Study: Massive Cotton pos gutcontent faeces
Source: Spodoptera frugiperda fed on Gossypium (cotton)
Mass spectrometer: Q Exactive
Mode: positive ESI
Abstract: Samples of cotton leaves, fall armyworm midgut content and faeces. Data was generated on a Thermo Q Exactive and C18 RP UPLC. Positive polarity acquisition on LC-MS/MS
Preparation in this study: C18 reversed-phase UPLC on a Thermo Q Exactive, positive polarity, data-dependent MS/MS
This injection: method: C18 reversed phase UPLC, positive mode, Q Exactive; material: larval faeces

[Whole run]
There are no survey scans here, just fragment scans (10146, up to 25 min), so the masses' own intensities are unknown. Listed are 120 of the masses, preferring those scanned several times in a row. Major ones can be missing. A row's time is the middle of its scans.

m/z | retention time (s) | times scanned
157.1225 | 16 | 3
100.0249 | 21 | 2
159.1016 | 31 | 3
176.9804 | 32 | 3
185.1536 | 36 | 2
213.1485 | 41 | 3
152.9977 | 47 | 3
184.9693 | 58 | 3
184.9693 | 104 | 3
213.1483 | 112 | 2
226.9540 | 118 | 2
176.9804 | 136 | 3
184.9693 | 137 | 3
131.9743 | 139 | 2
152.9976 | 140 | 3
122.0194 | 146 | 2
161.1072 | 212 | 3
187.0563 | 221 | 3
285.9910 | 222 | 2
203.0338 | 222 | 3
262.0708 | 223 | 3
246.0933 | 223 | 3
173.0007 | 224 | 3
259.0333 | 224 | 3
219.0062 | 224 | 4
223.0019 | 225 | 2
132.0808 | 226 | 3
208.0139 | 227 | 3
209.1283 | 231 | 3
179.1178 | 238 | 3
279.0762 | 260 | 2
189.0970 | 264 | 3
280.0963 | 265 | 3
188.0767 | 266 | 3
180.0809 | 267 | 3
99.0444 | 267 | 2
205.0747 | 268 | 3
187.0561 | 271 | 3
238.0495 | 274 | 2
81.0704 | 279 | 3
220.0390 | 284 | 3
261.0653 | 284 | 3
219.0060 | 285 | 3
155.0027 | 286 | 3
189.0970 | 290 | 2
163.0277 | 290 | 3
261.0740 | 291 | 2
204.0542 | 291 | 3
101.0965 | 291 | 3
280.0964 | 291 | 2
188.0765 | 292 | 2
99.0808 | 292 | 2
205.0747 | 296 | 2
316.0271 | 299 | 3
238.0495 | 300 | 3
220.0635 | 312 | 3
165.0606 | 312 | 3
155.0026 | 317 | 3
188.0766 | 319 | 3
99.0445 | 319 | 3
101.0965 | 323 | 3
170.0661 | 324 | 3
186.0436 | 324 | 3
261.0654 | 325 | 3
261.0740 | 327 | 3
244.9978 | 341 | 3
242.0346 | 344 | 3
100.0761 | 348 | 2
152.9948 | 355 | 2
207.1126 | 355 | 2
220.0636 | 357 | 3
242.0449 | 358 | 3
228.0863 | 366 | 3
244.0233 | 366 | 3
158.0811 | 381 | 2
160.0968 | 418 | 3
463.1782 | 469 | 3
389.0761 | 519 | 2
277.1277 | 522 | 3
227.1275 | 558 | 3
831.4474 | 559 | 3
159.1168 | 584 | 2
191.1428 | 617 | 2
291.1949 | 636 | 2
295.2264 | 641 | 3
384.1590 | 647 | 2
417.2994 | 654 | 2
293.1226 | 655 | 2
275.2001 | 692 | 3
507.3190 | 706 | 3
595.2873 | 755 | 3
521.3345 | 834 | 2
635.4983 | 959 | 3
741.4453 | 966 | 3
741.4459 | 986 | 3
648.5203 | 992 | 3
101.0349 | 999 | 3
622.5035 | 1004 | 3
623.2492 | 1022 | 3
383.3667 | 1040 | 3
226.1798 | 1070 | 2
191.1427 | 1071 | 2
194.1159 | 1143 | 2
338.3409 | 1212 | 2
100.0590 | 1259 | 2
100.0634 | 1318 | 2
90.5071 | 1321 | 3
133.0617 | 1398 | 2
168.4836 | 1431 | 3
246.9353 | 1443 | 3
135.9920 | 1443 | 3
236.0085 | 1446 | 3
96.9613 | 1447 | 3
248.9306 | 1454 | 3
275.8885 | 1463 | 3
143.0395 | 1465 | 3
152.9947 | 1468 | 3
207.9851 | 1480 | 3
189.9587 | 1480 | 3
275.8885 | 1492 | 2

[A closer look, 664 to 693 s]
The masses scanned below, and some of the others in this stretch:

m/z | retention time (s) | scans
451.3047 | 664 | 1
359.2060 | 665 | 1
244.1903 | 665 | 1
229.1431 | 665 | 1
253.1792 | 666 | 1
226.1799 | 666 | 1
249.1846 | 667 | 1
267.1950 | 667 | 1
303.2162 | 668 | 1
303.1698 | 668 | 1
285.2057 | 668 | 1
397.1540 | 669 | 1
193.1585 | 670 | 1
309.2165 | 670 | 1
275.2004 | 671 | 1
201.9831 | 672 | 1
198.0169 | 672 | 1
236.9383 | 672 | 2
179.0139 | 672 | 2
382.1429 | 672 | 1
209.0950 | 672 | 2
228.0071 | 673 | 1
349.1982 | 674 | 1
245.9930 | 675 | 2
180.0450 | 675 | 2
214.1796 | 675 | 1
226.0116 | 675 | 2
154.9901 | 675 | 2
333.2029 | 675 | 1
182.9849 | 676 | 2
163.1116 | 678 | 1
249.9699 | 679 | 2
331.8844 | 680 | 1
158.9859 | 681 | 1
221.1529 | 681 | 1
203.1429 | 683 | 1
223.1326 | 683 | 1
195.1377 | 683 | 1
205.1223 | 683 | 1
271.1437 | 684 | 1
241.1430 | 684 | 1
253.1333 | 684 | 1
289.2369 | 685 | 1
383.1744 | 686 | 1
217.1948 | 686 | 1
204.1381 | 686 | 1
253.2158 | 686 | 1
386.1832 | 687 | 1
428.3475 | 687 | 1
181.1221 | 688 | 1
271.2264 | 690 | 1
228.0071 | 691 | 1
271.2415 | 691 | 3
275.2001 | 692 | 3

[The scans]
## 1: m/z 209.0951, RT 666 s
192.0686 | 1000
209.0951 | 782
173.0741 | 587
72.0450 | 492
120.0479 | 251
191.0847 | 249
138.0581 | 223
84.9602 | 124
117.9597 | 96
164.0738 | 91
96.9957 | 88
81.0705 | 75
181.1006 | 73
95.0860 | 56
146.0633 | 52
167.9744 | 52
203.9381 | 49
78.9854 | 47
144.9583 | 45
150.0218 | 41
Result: Best ion formula, uncertain: C7H17N2O3S+. This spectrum alone may not be enough to confirm it. Estimated probability 0.82.
Peak formulas, by exact mass: 72.0450 = C3H6NO+ | 78.9854 = CH3O2S+ | 81.0705 = C6H9+ | 95.0860 = C7H11+ | 96.9957 = CH5O3S+ | 120.0479 = C4H10NOS+ loss of C3H7NO2 | 138.0581 = C4H12NO2S+ loss of C3H5NO | 146.0633 = C6H12NOS+ loss of CH5NO2 | 150.0218 = C4H8NO3S+ loss of C3H9N | 164.0738 = C6H14NO2S+ loss of CH3NO | 173.0741 = C7H13N2OS+ loss of 2 H2O | 181.1006 = C6H17N2O2S+ loss of CO | 191.0847 = C7H15N2O2S+ loss of H2O | 192.0686 = C7H14NO3S+ loss of NH3 | 209.0951 = precursor

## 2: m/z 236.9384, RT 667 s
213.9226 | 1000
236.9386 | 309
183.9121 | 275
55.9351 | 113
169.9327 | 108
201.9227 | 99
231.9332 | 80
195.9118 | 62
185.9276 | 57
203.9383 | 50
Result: Likely inorganic or metal-containing ion. Estimated probability 0.80.

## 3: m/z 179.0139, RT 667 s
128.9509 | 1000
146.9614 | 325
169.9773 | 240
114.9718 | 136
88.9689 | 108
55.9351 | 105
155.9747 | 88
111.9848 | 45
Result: Likely inorganic or metal-containing ion. Estimated probability 0.80.

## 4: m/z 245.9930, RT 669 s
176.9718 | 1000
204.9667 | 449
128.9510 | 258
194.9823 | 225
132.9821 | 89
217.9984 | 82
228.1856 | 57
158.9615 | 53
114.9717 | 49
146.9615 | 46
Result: Likely inorganic or metal-containing ion. Estimated probability 0.80.

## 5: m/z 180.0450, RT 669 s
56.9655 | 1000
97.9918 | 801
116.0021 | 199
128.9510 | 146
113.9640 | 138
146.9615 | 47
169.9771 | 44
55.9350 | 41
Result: Reads as calcium adduct ion (CaC6H10N3O+). Estimated probability 0.94.

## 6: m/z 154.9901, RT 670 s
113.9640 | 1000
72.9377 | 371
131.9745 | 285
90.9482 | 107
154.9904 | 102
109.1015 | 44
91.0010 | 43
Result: Likely inorganic or metal-containing ion. Estimated probability 0.80.

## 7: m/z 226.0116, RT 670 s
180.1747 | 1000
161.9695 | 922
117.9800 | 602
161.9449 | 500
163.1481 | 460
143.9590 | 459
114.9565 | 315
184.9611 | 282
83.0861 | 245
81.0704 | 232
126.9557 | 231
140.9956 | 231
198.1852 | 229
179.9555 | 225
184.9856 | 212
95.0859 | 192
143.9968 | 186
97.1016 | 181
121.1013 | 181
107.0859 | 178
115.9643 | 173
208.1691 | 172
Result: Likely inorganic or metal-containing ion. A better scan would help confirm this. Estimated probability 0.78.

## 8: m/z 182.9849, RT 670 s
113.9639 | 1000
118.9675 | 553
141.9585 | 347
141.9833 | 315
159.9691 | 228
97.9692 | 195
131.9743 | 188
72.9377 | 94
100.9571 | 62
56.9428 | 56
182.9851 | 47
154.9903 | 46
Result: Reads as iron adduct ion (FeC5H7N2O2+). Estimated probability 0.93.

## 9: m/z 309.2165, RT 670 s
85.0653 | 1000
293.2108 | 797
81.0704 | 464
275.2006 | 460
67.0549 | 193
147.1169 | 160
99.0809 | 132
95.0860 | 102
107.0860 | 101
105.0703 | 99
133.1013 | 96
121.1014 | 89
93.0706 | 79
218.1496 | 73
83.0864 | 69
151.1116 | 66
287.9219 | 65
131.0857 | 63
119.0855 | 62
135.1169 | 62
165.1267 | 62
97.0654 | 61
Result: Best ion formula, uncertain: C17H29N2O3+. Estimated probability 0.59.
Peak formulas, by exact mass: 67.0549 = C5H7+ | 81.0704 = C6H9+ | 83.0864 = C6H11+ | 85.0653 = C5H9O+ | 93.0706 = C7H9+ | 95.0860 = C7H11+ | 97.0654 = C6H9O+ | 99.0809 = C6H11O+ | 105.0703 = C8H9+ | 107.0860 = C8H11+ | 119.0855 = C9H11+ | 121.1014 = C9H13+ | 131.0857 = C10H11+ | 133.1013 = C10H13+ | 135.1169 = C10H15+ | 147.1169 = C11H15+ | 151.1116 = C10H15O+

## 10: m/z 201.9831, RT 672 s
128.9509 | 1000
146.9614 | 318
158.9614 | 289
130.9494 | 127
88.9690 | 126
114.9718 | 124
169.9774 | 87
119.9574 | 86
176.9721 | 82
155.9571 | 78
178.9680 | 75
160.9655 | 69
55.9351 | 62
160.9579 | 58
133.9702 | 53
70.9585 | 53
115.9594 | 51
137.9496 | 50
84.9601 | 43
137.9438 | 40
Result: Likely inorganic or metal-containing ion. Estimated probability 0.80.

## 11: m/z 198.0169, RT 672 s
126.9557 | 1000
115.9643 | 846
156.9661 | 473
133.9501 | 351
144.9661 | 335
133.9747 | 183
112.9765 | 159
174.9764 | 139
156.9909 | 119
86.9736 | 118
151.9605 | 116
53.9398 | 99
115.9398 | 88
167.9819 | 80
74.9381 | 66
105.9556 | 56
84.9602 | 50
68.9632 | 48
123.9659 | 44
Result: Likely inorganic or metal-containing ion. Estimated probability 0.80.

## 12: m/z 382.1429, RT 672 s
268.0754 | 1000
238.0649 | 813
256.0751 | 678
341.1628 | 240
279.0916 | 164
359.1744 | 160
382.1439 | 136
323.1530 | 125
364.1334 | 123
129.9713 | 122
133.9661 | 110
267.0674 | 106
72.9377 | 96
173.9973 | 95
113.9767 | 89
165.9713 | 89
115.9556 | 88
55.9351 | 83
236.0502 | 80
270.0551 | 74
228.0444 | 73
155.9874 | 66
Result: Best ion formula, uncertain: C17H24N3O5S+. Estimated probability 0.51.
Peak formulas, by exact mass: 155.9874 = C4H2N3O2S+ | 173.9973 = C4H4N3O3S+ | 228.0444 = C8H10N3O3S+ | 236.0502 = C10H10N3O2S+ | 238.0649 = C10H12N3O2S+ | 256.0751 = C10H14N3O3S+ | 267.0674 = C11H13N3O3S+• | 268.0754 = C11H14N3O3S+ | 270.0551 = C10H12N3O4S+ | 364.1334 = C17H22N3O4S+ loss of H2O | 382.1439 = precursor

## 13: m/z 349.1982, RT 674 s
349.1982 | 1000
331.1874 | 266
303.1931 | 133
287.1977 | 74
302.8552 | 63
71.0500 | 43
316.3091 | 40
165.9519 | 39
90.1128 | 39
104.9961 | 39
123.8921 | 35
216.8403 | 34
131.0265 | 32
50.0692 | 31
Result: Best ion formula, uncertain: C18H30NaO5+.

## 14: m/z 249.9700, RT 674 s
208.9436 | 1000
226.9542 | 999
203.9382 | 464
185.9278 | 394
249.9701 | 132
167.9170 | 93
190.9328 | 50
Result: Likely inorganic or metal-containing ion. Estimated probability 0.80.

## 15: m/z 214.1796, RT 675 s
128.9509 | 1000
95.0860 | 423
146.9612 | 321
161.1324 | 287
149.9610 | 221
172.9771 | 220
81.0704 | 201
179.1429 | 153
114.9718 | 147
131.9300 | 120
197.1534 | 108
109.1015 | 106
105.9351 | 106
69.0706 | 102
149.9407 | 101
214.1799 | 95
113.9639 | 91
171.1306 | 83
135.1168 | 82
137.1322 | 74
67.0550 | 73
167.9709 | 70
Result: Ion formula C12H24NO2+; adduct and structure open. Much of the strong signal is not assigned to this ion.

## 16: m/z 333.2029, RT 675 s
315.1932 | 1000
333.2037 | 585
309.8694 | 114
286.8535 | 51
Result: Ion formula C18H30NaO4+; adduct and structure open. This ion alone may not settle the call. Estimated probability 0.94.
Peak formulas, by exact mass: 315.1932 = C18H28NaO3+ loss of H2O | 333.2037 = precursor

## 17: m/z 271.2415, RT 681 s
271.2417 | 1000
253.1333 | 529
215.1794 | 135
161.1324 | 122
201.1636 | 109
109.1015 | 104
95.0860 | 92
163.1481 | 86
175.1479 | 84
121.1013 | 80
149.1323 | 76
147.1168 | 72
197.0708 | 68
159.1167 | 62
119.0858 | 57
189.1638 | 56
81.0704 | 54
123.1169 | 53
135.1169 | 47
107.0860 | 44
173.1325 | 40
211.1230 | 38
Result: Best ion formula, uncertain: C20H31+. Estimated probability 0.84.
Peak formulas, by exact mass: 81.0704 = C6H9+ | 95.0860 = C7H11+ | 107.0860 = C8H11+ | 109.1015 = C8H13+ | 119.0858 = C9H11+ | 121.1013 = C9H13+ | 123.1169 = C9H15+ | 135.1169 = C10H15+ | 147.1168 = C11H15+ | 149.1323 = C11H17+ | 159.1167 = C12H15+ | 161.1324 = C12H17+ | 163.1481 = C12H19+ | 173.1325 = C13H17+ loss of C7H14 | 175.1479 = C13H19+ loss of C7H12 | 189.1638 = C14H21+ loss of C6H10 | 201.1636 = C15H21+ loss of C5H10 | 215.1794 = C16H23+ loss of C4H8 | 271.2417 = precursor

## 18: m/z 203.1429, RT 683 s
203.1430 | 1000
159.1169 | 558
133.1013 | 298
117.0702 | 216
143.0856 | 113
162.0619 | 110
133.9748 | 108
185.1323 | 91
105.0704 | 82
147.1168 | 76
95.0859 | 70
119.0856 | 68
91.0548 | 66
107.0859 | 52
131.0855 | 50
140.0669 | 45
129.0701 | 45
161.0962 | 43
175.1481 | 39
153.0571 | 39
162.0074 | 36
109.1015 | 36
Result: Ion formula C14H19O+; adduct and structure open. Estimated probability 1.00.
Peak formulas, by exact mass: 91.0548 = C7H7+ | 95.0859 = C7H11+ | 105.0704 = C8H9+ loss of C6H10O | 107.0859 = C8H11+ loss of C6H8O | 109.1015 = C8H13+ loss of C6H6O | 117.0702 = C9H9+ loss of C5H10O | 119.0856 = C9H11+ loss of C5H8O | 129.0701 = C10H9+ loss of C4H10O | 131.0855 = C10H11+ loss of C4H8O | 133.1013 = C10H13+ loss of C4H6O | 143.0856 = C11H11+ loss of C3H8O | 147.1168 = C11H15+ loss of C3H4O | 159.1169 = C12H15+ loss of C2H4O | 161.0962 = C11H13O+ loss of C3H6 | 175.1481 = C13H19+ loss of CO | 185.1323 = C14H17+ loss of H2O | 203.1430 = precursor

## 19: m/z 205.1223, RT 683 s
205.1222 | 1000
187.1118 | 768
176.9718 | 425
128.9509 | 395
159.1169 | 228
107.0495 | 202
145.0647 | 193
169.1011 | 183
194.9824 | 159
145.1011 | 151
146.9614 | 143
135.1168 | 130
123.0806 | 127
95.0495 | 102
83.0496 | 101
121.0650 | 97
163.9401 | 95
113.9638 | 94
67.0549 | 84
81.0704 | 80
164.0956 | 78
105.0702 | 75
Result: Ion formula C13H17O2+; adduct and structure open. Estimated probability 0.99.
Peak formulas, by exact mass: 67.0549 = C5H7+ | 81.0704 = C6H9+ | 83.0496 = C5H7O+ | 95.0495 = C6H7O+ | 105.0702 = C8H9+ | 107.0495 = C7H7O+ loss of C6H10O | 121.0650 = C8H9O+ loss of C5H8O | 123.0806 = C8H11O+ loss of C5H6O | 135.1168 = C10H15+ loss of C3H2O2 | 145.0647 = C10H9O+ loss of C3H8O | 145.1011 = C11H13+ loss of C2H4O2 | 159.1169 = C12H15+ loss of CH2O2 | 169.1011 = C13H13+ loss of 2 H2O | 187.1118 = C13H15O+ loss of H2O | 205.1222 = precursor

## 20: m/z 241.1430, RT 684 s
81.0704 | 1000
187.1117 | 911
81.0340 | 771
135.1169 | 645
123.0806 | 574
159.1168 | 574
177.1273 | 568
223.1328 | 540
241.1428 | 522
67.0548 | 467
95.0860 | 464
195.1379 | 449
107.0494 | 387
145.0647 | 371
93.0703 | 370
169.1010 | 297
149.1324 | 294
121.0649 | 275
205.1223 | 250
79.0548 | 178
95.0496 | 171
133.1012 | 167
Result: Tentatively the lipid FA 13:3;O2 (C13H20O4, [M+H]+). Estimated probability 0.66.
Peak formulas, by exact mass: 67.0548 = C5H7+ | 79.0548 = C6H7+ | 81.0340 = C5H5O+ | 81.0704 = C6H9+ | 93.0703 = C7H9+ | 95.0496 = C6H7O+ | 95.0860 = C7H11+ | 107.0494 = C7H7O+ | 121.0649 = C8H9O+ | 123.0806 = C8H11O+ | 133.1012 = C10H13+ | 135.1169 = C10H15+ | 145.0647 = C10H9O+ | 149.1324 = C11H17+ loss of C2H4O4 | 159.1168 = C12H15+ | 169.1010 = C13H13+ | 177.1273 = C12H17O+ loss of CH2O2 + H2O | 187.1117 = C13H15O+ loss of 3 H2O | 195.1379 = C12H19O2+ loss of CH2O2 | 205.1223 = C13H17O2+ loss of 2 H2O | 223.1328 = C13H19O3+ loss of H2O | 241.1428 = precursor

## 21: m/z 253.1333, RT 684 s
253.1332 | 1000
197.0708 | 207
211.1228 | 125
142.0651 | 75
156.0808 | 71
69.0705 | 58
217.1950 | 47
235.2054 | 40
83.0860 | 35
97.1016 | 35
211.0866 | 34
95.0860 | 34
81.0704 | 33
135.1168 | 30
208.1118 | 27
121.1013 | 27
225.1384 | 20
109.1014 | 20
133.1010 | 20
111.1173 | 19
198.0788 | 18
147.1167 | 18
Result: Ion formula C16H17N2O+; adduct and structure open. Estimated probability 0.99.
Peak formulas, by exact mass: 69.0705 = C5H9+ | 81.0704 = C6H9+ | 83.0860 = C6H11+ | 95.0860 = C7H11+ | 109.1014 = C8H13+ | 121.1013 = C9H13+ | 133.1010 = C10H13+ | 142.0651 = C10H8N+ | 156.0808 = C11H10N+ loss of C5H7NO | 197.0708 = C12H9N2O+ loss of C4H8 | 208.1118 = C15H14N+ loss of CH3NO | 211.0866 = C13H11N2O+ loss of C3H6 | 211.1228 = C14H15N2+ loss of C2H2O | 225.1384 = C15H17N2+ loss of CO | 253.1332 = precursor

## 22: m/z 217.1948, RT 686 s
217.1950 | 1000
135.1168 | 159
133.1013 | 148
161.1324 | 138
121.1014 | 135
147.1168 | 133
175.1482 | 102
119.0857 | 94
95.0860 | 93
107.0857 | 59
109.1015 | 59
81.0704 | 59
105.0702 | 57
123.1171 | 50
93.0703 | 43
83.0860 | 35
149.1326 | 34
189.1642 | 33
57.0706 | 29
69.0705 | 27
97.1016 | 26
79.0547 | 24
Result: Ion formula C16H25+; adduct and structure open. Estimated probability 1.00.
Peak formulas, by exact mass: 57.0706 = C4H9+ | 69.0705 = C5H9+ | 79.0547 = C6H7+ | 81.0704 = C6H9+ | 83.0860 = C6H11+ | 93.0703 = C7H9+ | 95.0860 = C7H11+ | 97.1016 = C7H13+ | 105.0702 = C8H9+ | 107.0857 = C8H11+ | 109.1015 = C8H13+ | 119.0857 = C9H11+ loss of C7H14 | 121.1014 = C9H13+ loss of C7H12 | 123.1171 = C9H15+ loss of C7H10 | 133.1013 = C10H13+ loss of C6H12 | 135.1168 = C10H15+ loss of C6H10 | 147.1168 = C11H15+ loss of C5H10 | 149.1326 = C11H17+ loss of C5H8 | 161.1324 = C12H17+ loss of C4H8 | 175.1482 = C13H19+ loss of C3H6 | 189.1642 = C14H21+ loss of C2H4 | 217.1950 = precursor

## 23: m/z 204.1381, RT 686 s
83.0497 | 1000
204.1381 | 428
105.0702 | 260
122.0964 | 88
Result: Ion formula C13H18NO+; adduct and structure open. Estimated probability 1.00.
Peak formulas, by exact mass: 83.0497 = C5H7O+ | 105.0702 = C8H9+ loss of C5H9NO | 122.0964 = C8H12N+ loss of C5H6O | 204.1381 = precursor

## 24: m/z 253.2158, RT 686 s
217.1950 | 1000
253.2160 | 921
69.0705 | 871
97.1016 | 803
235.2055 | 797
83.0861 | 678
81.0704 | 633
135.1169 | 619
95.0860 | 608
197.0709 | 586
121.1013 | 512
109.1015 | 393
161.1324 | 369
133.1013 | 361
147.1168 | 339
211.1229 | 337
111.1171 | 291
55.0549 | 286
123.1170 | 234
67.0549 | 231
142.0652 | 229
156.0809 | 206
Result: Ion formula C16H29O2+; adduct and structure open. Estimated probability 1.00.
Peak formulas, by exact mass: 55.0549 = C4H7+ | 67.0549 = C5H7+ | 69.0705 = C5H9+ | 81.0704 = C6H9+ | 83.0861 = C6H11+ | 95.0860 = C7H11+ | 97.1016 = C7H13+ | 109.1015 = C8H13+ | 111.1171 = C8H15+ | 121.1013 = C9H13+ | 123.1170 = C9H15+ | 133.1013 = C10H13+ | 135.1169 = C10H15+ | 217.1950 = C16H25+ loss of 2 H2O | 235.2055 = C16H27O+ loss of H2O | 253.2160 = precursor

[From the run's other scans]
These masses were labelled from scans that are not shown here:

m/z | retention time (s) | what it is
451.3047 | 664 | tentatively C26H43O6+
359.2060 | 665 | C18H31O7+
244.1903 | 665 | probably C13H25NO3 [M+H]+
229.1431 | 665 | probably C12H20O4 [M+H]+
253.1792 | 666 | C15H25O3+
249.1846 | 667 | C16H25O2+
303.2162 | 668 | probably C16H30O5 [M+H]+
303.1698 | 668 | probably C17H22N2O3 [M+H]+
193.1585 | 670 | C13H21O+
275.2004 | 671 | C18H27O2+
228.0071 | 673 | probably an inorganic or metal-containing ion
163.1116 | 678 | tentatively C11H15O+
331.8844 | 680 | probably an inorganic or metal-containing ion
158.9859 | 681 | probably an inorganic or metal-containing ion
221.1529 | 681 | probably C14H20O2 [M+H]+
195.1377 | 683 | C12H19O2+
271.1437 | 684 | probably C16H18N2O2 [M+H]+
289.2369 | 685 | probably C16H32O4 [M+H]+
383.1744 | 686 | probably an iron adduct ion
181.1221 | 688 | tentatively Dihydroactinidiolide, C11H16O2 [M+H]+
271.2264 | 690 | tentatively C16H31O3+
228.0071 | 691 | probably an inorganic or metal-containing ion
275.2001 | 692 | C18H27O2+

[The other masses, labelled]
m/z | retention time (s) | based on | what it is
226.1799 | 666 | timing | probably [M+H-H2O]+ of the molecule that gives 244.1903 (C13H25NO3)
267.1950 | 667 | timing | probably [M+H-2H2O]+ of the molecule that gives 303.2162 (C16H30O5)
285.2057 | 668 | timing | probably [M+H-H2O]+ of the molecule that gives 303.2162 (C16H30O5)
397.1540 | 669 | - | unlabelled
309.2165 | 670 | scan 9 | tentatively C17H29N2O3+
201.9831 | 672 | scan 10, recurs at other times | probably an inorganic or metal-containing ion (perhaps background, or a peak's tail)
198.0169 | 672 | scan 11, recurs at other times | probably an inorganic or metal-containing ion (perhaps background, or a peak's tail)
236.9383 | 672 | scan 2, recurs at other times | probably an inorganic or metal-containing ion (perhaps background, or a peak's tail)
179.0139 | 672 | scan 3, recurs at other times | probably an inorganic or metal-containing ion (perhaps background, or a peak's tail)
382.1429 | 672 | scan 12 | tentatively C17H24N3O5S+
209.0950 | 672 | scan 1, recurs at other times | tentatively C7H17N2O3S+ (perhaps background, or a peak's tail)
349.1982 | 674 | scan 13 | tentatively C18H30NaO5+
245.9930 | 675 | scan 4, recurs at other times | probably an inorganic or metal-containing ion (perhaps background, or a peak's tail)
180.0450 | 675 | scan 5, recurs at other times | probably a calcium adduct ion (perhaps background, or a peak's tail)
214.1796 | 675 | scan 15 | probably C12H24NO2+ (the spectrum may be mixed)
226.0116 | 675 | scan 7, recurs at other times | probably an inorganic or metal-containing ion (perhaps background, or a peak's tail)
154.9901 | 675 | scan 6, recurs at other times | probably an inorganic or metal-containing ion (perhaps background, or a peak's tail)
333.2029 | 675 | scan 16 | probably C18H30NaO4+
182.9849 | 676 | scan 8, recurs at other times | probably an iron adduct ion (perhaps background, or a peak's tail)
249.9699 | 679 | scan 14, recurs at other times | probably an inorganic or metal-containing ion (perhaps background, or a peak's tail)
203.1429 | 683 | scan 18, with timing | probably [M+H-H2O]+ of the molecule that gives 221.1529 (C14H20O2)
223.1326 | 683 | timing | probably [M+H-H2O]+ of the molecule that gives 241.1430 (tentatively FA 13:3;O2)
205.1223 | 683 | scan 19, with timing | probably [M+H-2H2O]+ of the molecule that gives 241.1430 (tentatively FA 13:3;O2)
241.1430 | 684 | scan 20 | tentatively FA 13:3;O2, C13H20O4 [M+H]+
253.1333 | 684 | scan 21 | C16H17N2O+
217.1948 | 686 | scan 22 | C16H25+
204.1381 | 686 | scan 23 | C13H18NO+
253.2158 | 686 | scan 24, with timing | probably [M+H-2H2O]+ of the molecule that gives 289.2369 (C16H32O4)
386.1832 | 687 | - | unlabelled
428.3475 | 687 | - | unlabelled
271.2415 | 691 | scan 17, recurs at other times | tentatively C20H31+ (perhaps background, or a peak's tail)

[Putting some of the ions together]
- At 665 s, 2 masses probably come from one molecule, C13H25NO3: 244.1903 [M+H]+ and 226.1799 [M+H-H2O]+.
- At 668 s, 3 masses probably come from one molecule, C16H30O5: 303.2162 [M+H]+, 285.2057 [M+H-H2O]+ and 267.1950 [M+H-2H2O]+.
- At 681 s, 2 masses probably come from one molecule, C14H20O2: 221.1529 [M+H]+ and 203.1429 [M+H-H2O]+.
- At 684 s, 3 masses probably come from one molecule, tentatively FA 13:3;O2 (C13H20O4): 241.1430 [M+H]+, 223.1326 [M+H-H2O]+ and 205.1223 [M+H-2H2O]+.
- At 685 s, 2 masses probably come from one molecule, C16H32O4: 289.2369 [M+H]+ and 253.2158 [M+H-2H2O]+.